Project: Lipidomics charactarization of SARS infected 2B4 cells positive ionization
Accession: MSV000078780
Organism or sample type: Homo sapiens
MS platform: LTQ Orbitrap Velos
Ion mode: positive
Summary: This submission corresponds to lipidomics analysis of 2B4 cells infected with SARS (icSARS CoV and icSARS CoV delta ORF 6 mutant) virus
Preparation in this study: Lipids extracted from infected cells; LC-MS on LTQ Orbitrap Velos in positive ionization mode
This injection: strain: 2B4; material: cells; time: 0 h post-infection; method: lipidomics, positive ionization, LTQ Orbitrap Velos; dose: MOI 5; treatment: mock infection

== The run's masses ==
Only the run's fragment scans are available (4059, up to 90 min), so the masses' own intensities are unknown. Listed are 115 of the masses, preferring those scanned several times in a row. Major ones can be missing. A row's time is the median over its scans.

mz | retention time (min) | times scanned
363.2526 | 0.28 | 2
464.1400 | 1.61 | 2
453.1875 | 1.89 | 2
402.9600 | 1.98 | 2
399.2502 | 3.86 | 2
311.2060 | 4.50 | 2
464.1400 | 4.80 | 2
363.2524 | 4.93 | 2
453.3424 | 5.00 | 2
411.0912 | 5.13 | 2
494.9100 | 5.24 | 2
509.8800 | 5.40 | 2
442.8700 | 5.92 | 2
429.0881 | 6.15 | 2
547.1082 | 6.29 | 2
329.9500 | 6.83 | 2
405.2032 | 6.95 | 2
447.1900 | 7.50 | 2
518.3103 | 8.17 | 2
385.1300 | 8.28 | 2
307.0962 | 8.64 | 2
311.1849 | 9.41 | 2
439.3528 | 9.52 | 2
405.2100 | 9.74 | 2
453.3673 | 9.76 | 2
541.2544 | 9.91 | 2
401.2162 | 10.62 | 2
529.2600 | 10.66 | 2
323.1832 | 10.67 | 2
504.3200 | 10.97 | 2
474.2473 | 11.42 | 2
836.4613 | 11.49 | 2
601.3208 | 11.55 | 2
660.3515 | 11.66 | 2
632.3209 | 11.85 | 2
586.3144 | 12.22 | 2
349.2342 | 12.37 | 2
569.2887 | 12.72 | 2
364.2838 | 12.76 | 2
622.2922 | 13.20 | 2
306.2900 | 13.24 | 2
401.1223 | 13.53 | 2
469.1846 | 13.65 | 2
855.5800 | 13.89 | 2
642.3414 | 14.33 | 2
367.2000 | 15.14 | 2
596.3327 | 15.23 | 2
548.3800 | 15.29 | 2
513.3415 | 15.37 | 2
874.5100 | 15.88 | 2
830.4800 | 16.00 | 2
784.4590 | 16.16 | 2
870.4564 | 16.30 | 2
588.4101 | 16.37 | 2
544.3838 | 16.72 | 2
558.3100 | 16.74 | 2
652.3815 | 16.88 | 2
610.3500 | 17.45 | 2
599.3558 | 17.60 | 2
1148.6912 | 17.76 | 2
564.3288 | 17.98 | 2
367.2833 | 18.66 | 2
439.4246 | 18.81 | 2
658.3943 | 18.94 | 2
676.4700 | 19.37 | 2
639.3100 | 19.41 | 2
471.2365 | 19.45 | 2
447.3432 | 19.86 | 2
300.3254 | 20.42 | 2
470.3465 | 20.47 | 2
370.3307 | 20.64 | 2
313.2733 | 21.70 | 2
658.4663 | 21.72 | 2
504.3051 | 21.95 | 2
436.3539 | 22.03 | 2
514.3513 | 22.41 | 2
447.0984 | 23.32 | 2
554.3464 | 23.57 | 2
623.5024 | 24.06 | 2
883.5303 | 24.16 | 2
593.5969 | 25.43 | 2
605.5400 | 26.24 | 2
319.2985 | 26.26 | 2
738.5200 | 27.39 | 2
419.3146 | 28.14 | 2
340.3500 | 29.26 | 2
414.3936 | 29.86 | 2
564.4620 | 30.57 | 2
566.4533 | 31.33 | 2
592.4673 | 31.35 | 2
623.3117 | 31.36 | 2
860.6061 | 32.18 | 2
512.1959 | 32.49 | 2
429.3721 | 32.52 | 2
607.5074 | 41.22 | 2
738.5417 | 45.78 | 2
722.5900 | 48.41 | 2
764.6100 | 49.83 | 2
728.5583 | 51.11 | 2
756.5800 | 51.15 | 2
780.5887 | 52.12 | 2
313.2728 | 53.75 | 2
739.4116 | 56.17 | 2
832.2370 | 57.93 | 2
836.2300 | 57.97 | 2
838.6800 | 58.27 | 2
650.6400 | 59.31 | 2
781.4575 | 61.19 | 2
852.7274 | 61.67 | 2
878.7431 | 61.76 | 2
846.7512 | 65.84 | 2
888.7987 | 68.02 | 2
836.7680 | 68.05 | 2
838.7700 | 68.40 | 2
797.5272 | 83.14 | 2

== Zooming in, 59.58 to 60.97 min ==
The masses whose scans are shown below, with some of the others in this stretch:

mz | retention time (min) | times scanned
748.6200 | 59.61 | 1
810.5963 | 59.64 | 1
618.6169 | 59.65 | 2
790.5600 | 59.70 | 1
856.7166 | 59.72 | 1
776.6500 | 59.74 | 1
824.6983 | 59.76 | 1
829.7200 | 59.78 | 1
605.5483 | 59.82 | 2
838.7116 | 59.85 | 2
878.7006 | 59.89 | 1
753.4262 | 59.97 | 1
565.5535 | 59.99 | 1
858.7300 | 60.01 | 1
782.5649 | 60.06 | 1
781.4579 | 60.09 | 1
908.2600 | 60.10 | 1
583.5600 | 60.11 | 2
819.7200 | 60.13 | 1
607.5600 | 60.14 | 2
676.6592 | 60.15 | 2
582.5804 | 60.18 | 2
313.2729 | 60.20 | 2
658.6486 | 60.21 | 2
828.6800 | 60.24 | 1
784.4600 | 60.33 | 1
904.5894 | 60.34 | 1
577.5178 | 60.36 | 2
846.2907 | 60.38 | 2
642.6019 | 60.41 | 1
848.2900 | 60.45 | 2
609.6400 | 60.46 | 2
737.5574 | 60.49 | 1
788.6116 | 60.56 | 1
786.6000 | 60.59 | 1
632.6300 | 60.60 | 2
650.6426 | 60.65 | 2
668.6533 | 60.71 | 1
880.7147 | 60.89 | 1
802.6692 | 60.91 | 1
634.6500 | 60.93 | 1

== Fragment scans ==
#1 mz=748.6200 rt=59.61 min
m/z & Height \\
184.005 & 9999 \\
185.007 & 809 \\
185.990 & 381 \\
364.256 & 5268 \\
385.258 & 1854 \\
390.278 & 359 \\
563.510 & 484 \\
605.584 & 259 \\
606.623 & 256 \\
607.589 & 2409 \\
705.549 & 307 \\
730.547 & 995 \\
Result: Ion formula probably C42H87NO7P+. This scan alone may not settle the call. Some main peaks are unassigned, so the spectrum may be mixed.

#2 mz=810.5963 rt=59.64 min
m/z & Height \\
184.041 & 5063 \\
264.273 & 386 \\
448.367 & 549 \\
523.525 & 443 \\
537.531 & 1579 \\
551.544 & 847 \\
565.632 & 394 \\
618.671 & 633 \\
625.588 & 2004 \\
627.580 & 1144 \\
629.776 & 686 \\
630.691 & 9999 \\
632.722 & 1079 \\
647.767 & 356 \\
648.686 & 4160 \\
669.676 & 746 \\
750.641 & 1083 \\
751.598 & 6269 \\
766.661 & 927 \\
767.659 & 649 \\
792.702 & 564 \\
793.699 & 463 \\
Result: Ion formula probably C46H85NO8P+. This scan alone may not settle the call. Some main peaks are unassigned, so the spectrum may be mixed.

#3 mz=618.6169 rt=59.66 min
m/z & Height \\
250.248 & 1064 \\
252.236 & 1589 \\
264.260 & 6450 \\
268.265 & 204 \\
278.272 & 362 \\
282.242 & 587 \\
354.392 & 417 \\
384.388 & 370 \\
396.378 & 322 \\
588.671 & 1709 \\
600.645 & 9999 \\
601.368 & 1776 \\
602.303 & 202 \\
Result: Ion formula C41H80NO2+; adduct and structure open. This scan alone may not settle the call. Some main peaks are unassigned, so the spectrum may be mixed.

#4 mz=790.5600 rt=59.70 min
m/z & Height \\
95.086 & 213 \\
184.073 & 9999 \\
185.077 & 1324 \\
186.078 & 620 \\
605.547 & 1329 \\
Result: Ion C42H81NO10P+, likely [M+H]+ of C42H80NO10P; structure open.
Peak formulas, by exact mass:
- 184.073 C5H15NO4P+
- 605.547 C39H73O4+

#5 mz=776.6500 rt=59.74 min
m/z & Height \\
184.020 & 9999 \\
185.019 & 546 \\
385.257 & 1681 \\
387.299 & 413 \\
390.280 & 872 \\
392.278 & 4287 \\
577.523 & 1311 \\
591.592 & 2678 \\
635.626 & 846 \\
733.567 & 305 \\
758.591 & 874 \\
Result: Ion formula probably C44H91NO7P+. This scan alone may not settle the call. Some main peaks are unassigned, so the spectrum may be mixed.

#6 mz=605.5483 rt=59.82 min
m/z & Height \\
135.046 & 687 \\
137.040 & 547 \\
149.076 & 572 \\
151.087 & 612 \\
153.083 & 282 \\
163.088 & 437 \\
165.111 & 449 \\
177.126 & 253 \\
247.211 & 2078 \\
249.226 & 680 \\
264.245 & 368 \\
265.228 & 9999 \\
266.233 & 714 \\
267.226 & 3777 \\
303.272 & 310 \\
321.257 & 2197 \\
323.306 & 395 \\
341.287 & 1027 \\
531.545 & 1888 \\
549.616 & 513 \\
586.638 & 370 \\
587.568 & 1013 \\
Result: Ion formula C39H73O4+; adduct and structure open. This scan alone may not settle the call.

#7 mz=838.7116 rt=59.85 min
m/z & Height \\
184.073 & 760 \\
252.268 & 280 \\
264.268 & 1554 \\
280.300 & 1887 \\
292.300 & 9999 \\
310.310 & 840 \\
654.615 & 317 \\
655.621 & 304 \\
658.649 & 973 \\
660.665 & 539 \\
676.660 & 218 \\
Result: Ion C50H96NO8+, likely [M+H]+ of C50H95NO8; structure open. Likely class: Sphingolipids.
Peak formulas, by exact mass:
- 264.268 C18H34N+
- 280.300 C19H38N+
- 292.300 C20H38N+
- 310.310 C20H40NO+
- 658.649 C44H84NO2+
- 660.665 C44H86NO2+

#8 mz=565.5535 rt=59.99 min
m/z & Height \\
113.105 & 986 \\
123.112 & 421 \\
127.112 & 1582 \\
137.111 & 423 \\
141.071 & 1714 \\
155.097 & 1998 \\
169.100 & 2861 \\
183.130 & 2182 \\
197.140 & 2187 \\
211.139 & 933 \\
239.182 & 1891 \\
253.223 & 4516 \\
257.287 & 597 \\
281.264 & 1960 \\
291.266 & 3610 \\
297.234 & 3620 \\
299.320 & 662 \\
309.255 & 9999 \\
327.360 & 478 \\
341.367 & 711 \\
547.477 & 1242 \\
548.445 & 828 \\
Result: Small ions: 169.100 C13H13+, 127.112 C8H15O+.

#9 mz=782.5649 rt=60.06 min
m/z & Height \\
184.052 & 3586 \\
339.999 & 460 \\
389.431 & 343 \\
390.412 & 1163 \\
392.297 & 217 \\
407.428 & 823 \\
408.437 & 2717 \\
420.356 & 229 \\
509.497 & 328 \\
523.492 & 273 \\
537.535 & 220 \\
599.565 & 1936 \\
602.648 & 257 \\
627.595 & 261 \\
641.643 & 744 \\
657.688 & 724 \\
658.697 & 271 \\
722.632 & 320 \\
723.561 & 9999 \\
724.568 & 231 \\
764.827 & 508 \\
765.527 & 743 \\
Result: Ion formula probably C42H82NNaO8P+.

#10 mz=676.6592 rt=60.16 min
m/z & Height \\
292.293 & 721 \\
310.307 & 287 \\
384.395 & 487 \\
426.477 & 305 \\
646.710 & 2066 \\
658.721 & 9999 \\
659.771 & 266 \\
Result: Ion formula C44H86NO3+; adduct and structure open. This scan alone may not settle the call. Some main peaks are unassigned, so the spectrum may be mixed.

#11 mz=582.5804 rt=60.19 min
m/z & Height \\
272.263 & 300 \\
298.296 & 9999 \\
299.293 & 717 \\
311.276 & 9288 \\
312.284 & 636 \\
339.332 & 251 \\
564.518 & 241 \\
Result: Ion formula C37H76NO3+; adduct and structure open. This scan alone may not settle the call.

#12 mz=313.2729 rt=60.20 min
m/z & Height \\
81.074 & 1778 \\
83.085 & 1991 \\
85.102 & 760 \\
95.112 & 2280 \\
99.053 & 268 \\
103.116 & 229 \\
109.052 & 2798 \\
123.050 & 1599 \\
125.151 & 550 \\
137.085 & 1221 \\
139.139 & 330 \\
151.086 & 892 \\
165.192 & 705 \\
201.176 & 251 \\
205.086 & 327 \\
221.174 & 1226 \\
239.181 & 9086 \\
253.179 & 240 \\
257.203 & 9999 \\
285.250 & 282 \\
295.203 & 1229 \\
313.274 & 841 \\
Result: Ion formula probably C19H37O3+. Some main peaks are unassigned, so the spectrum may be mixed.

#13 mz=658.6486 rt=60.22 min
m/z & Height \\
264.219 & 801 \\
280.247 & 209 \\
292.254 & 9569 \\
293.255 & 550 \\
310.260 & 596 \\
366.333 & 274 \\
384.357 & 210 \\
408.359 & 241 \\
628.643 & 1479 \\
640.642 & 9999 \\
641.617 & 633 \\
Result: Ion formula probably C44H84NO2+. This scan alone may not settle the call.

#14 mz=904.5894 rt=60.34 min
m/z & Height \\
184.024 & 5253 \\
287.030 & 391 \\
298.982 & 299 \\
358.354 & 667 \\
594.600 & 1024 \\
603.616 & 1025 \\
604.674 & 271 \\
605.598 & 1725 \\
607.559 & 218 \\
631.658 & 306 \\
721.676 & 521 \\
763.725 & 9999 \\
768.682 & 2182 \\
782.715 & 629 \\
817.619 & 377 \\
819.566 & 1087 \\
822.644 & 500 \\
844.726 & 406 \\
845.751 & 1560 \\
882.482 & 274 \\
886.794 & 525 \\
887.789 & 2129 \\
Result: Ion formula probably C47H87NO13P+. Some main peaks are unassigned, so the spectrum may be mixed.

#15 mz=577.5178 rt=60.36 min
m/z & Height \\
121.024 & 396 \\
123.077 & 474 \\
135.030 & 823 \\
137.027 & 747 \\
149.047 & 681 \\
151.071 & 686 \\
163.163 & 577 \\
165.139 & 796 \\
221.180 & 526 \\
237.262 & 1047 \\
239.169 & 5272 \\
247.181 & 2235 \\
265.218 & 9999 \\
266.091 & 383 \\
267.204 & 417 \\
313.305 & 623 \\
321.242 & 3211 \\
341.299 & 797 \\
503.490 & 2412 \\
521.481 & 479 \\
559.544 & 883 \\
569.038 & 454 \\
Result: Ion formula C37H69O4+; adduct and structure open. This scan alone may not settle the call.

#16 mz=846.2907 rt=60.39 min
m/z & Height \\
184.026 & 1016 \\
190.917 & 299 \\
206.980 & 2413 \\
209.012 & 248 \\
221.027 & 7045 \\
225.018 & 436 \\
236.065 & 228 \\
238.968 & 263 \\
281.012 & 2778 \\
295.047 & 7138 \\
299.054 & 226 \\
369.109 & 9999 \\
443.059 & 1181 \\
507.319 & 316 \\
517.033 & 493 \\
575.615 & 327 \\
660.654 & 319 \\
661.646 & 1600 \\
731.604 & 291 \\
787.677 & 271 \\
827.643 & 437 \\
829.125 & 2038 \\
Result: Likely siloxane background ion. This scan alone may not settle the call.

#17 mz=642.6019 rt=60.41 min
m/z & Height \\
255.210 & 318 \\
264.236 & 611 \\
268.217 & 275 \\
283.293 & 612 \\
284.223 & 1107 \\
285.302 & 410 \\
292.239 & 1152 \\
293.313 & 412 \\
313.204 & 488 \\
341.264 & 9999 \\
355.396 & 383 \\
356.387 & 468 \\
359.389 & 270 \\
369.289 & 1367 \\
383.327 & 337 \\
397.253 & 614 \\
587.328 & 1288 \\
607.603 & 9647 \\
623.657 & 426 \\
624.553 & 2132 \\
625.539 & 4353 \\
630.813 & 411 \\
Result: Ion formula probably C39H80NO5+. Some main peaks are unassigned, so the spectrum may be mixed.

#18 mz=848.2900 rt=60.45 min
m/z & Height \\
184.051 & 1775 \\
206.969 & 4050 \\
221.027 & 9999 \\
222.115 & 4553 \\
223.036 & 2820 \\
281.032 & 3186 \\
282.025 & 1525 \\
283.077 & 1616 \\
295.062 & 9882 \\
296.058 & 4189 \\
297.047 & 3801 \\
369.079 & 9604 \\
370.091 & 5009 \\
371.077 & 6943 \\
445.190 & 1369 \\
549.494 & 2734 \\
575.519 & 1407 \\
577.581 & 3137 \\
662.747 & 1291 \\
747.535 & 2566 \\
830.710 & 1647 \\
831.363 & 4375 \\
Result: Likely siloxane background ion. This scan alone may not settle the call.

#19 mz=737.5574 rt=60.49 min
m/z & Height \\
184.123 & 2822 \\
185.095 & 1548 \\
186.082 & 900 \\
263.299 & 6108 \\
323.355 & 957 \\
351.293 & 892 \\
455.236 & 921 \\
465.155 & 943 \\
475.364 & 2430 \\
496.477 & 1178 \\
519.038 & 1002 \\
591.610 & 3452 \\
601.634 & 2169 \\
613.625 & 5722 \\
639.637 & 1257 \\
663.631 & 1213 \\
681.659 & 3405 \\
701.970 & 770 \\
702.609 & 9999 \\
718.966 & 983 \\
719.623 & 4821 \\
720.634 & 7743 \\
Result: Ion formula probably C42H78N2O6P+. This scan alone may not settle the call. Some main peaks are unassigned, so the spectrum may be mixed.

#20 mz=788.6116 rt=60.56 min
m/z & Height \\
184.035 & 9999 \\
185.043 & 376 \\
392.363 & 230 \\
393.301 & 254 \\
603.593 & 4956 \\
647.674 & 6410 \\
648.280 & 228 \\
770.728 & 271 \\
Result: Ion formula probably C44H87NO8P+. This scan alone may not settle the call.

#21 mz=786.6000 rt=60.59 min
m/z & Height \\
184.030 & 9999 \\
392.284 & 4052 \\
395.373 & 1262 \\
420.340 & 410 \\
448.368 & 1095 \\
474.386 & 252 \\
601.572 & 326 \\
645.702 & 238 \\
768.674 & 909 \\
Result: Ion formula probably C44H85NO8P+.

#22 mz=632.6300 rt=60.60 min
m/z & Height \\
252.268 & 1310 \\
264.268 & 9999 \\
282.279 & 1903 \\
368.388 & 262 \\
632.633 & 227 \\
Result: Ion formula C42H82NO2+; adduct and structure open. Likely class: Sphingolipids.
Peak formulas, by exact mass:
- 252.268 C17H34N+
- 264.268 C18H34N+
- 282.279 C18H36NO+
- 632.633 C42H82NO2+ precursor

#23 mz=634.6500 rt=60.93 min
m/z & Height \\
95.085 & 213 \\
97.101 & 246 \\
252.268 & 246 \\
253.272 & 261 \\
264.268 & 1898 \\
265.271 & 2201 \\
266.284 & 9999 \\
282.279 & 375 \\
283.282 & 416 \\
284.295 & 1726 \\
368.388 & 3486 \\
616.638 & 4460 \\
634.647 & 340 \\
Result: Ion formula C42H84NO2+; adduct and structure open.
Peak formulas, by exact mass:
- 264.268 C18H34N+
- 266.284 C18H36N+
- 284.295 C18H38NO+
- 368.388 C24H50NO+
- 616.638 C42H82NO+ (loss of H2O)
- 634.647 C42H84NO2+ precursor

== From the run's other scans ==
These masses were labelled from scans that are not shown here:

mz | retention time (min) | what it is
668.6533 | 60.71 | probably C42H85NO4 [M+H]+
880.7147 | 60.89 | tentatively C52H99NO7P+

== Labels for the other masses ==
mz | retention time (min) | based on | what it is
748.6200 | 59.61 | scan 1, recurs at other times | tentatively C42H87NO7P+ (the spectrum may be mixed) (perhaps background, or a peak's tail)
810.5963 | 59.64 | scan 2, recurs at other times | tentatively C46H85NO8P+ (the spectrum may be mixed) (perhaps background, or a peak's tail)
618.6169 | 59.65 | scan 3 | probably C41H80NO2+ (the spectrum may be mixed)
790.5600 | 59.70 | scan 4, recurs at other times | probably C42H80NO10P [M+H]+ (perhaps background, or a peak's tail)
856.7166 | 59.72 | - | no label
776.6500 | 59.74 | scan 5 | tentatively C44H91NO7P+ (the spectrum may be mixed)
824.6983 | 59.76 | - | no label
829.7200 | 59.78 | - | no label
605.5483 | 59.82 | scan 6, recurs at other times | probably C39H73O4+ (perhaps background, or a peak's tail)
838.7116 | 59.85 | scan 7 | probably C50H95NO8 [M+H]+
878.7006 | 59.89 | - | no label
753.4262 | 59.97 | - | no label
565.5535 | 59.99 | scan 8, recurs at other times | no label (perhaps background, or a peak's tail)
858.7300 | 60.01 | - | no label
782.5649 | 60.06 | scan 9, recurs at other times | tentatively C42H82NNaO8P+ (perhaps background, or a peak's tail)
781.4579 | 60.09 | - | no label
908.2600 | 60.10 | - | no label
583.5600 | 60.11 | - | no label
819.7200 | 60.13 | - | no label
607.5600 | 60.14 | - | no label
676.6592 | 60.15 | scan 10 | probably C44H86NO3+ (the spectrum may be mixed)
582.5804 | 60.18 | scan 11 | probably C37H76NO3+
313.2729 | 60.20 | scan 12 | tentatively C19H37O3+ (the spectrum may be mixed)
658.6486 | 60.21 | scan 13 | tentatively C44H84NO2+
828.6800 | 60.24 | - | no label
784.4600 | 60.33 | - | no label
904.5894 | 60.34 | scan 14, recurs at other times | tentatively C47H87NO13P+ (the spectrum may be mixed) (perhaps background, or a peak's tail)
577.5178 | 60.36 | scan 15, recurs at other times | probably C37H69O4+ (perhaps background, or a peak's tail)
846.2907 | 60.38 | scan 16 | probably a siloxane background ion
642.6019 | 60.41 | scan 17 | tentatively C39H80NO5+ (the spectrum may be mixed)
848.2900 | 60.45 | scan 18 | probably a siloxane background ion
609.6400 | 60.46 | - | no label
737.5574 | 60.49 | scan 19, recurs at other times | tentatively C42H78N2O6P+ (the spectrum may be mixed) (perhaps background, or a peak's tail)
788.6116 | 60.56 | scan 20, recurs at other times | tentatively C44H87NO8P+ (perhaps background, or a peak's tail)
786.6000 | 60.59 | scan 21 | tentatively C44H85NO8P+
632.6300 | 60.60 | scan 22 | C42H82NO2+
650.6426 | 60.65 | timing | probably [M+H-H2O]+ of the molecule that gives 668.6533 (C42H85NO4)
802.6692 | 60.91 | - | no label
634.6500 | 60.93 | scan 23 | C42H84NO2+

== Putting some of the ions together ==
- At 60.71 min, 2 masses probably come from one molecule, C42H85NO4: 668.6533 [M+H]+ and 650.6426 [M+H-H2O]+.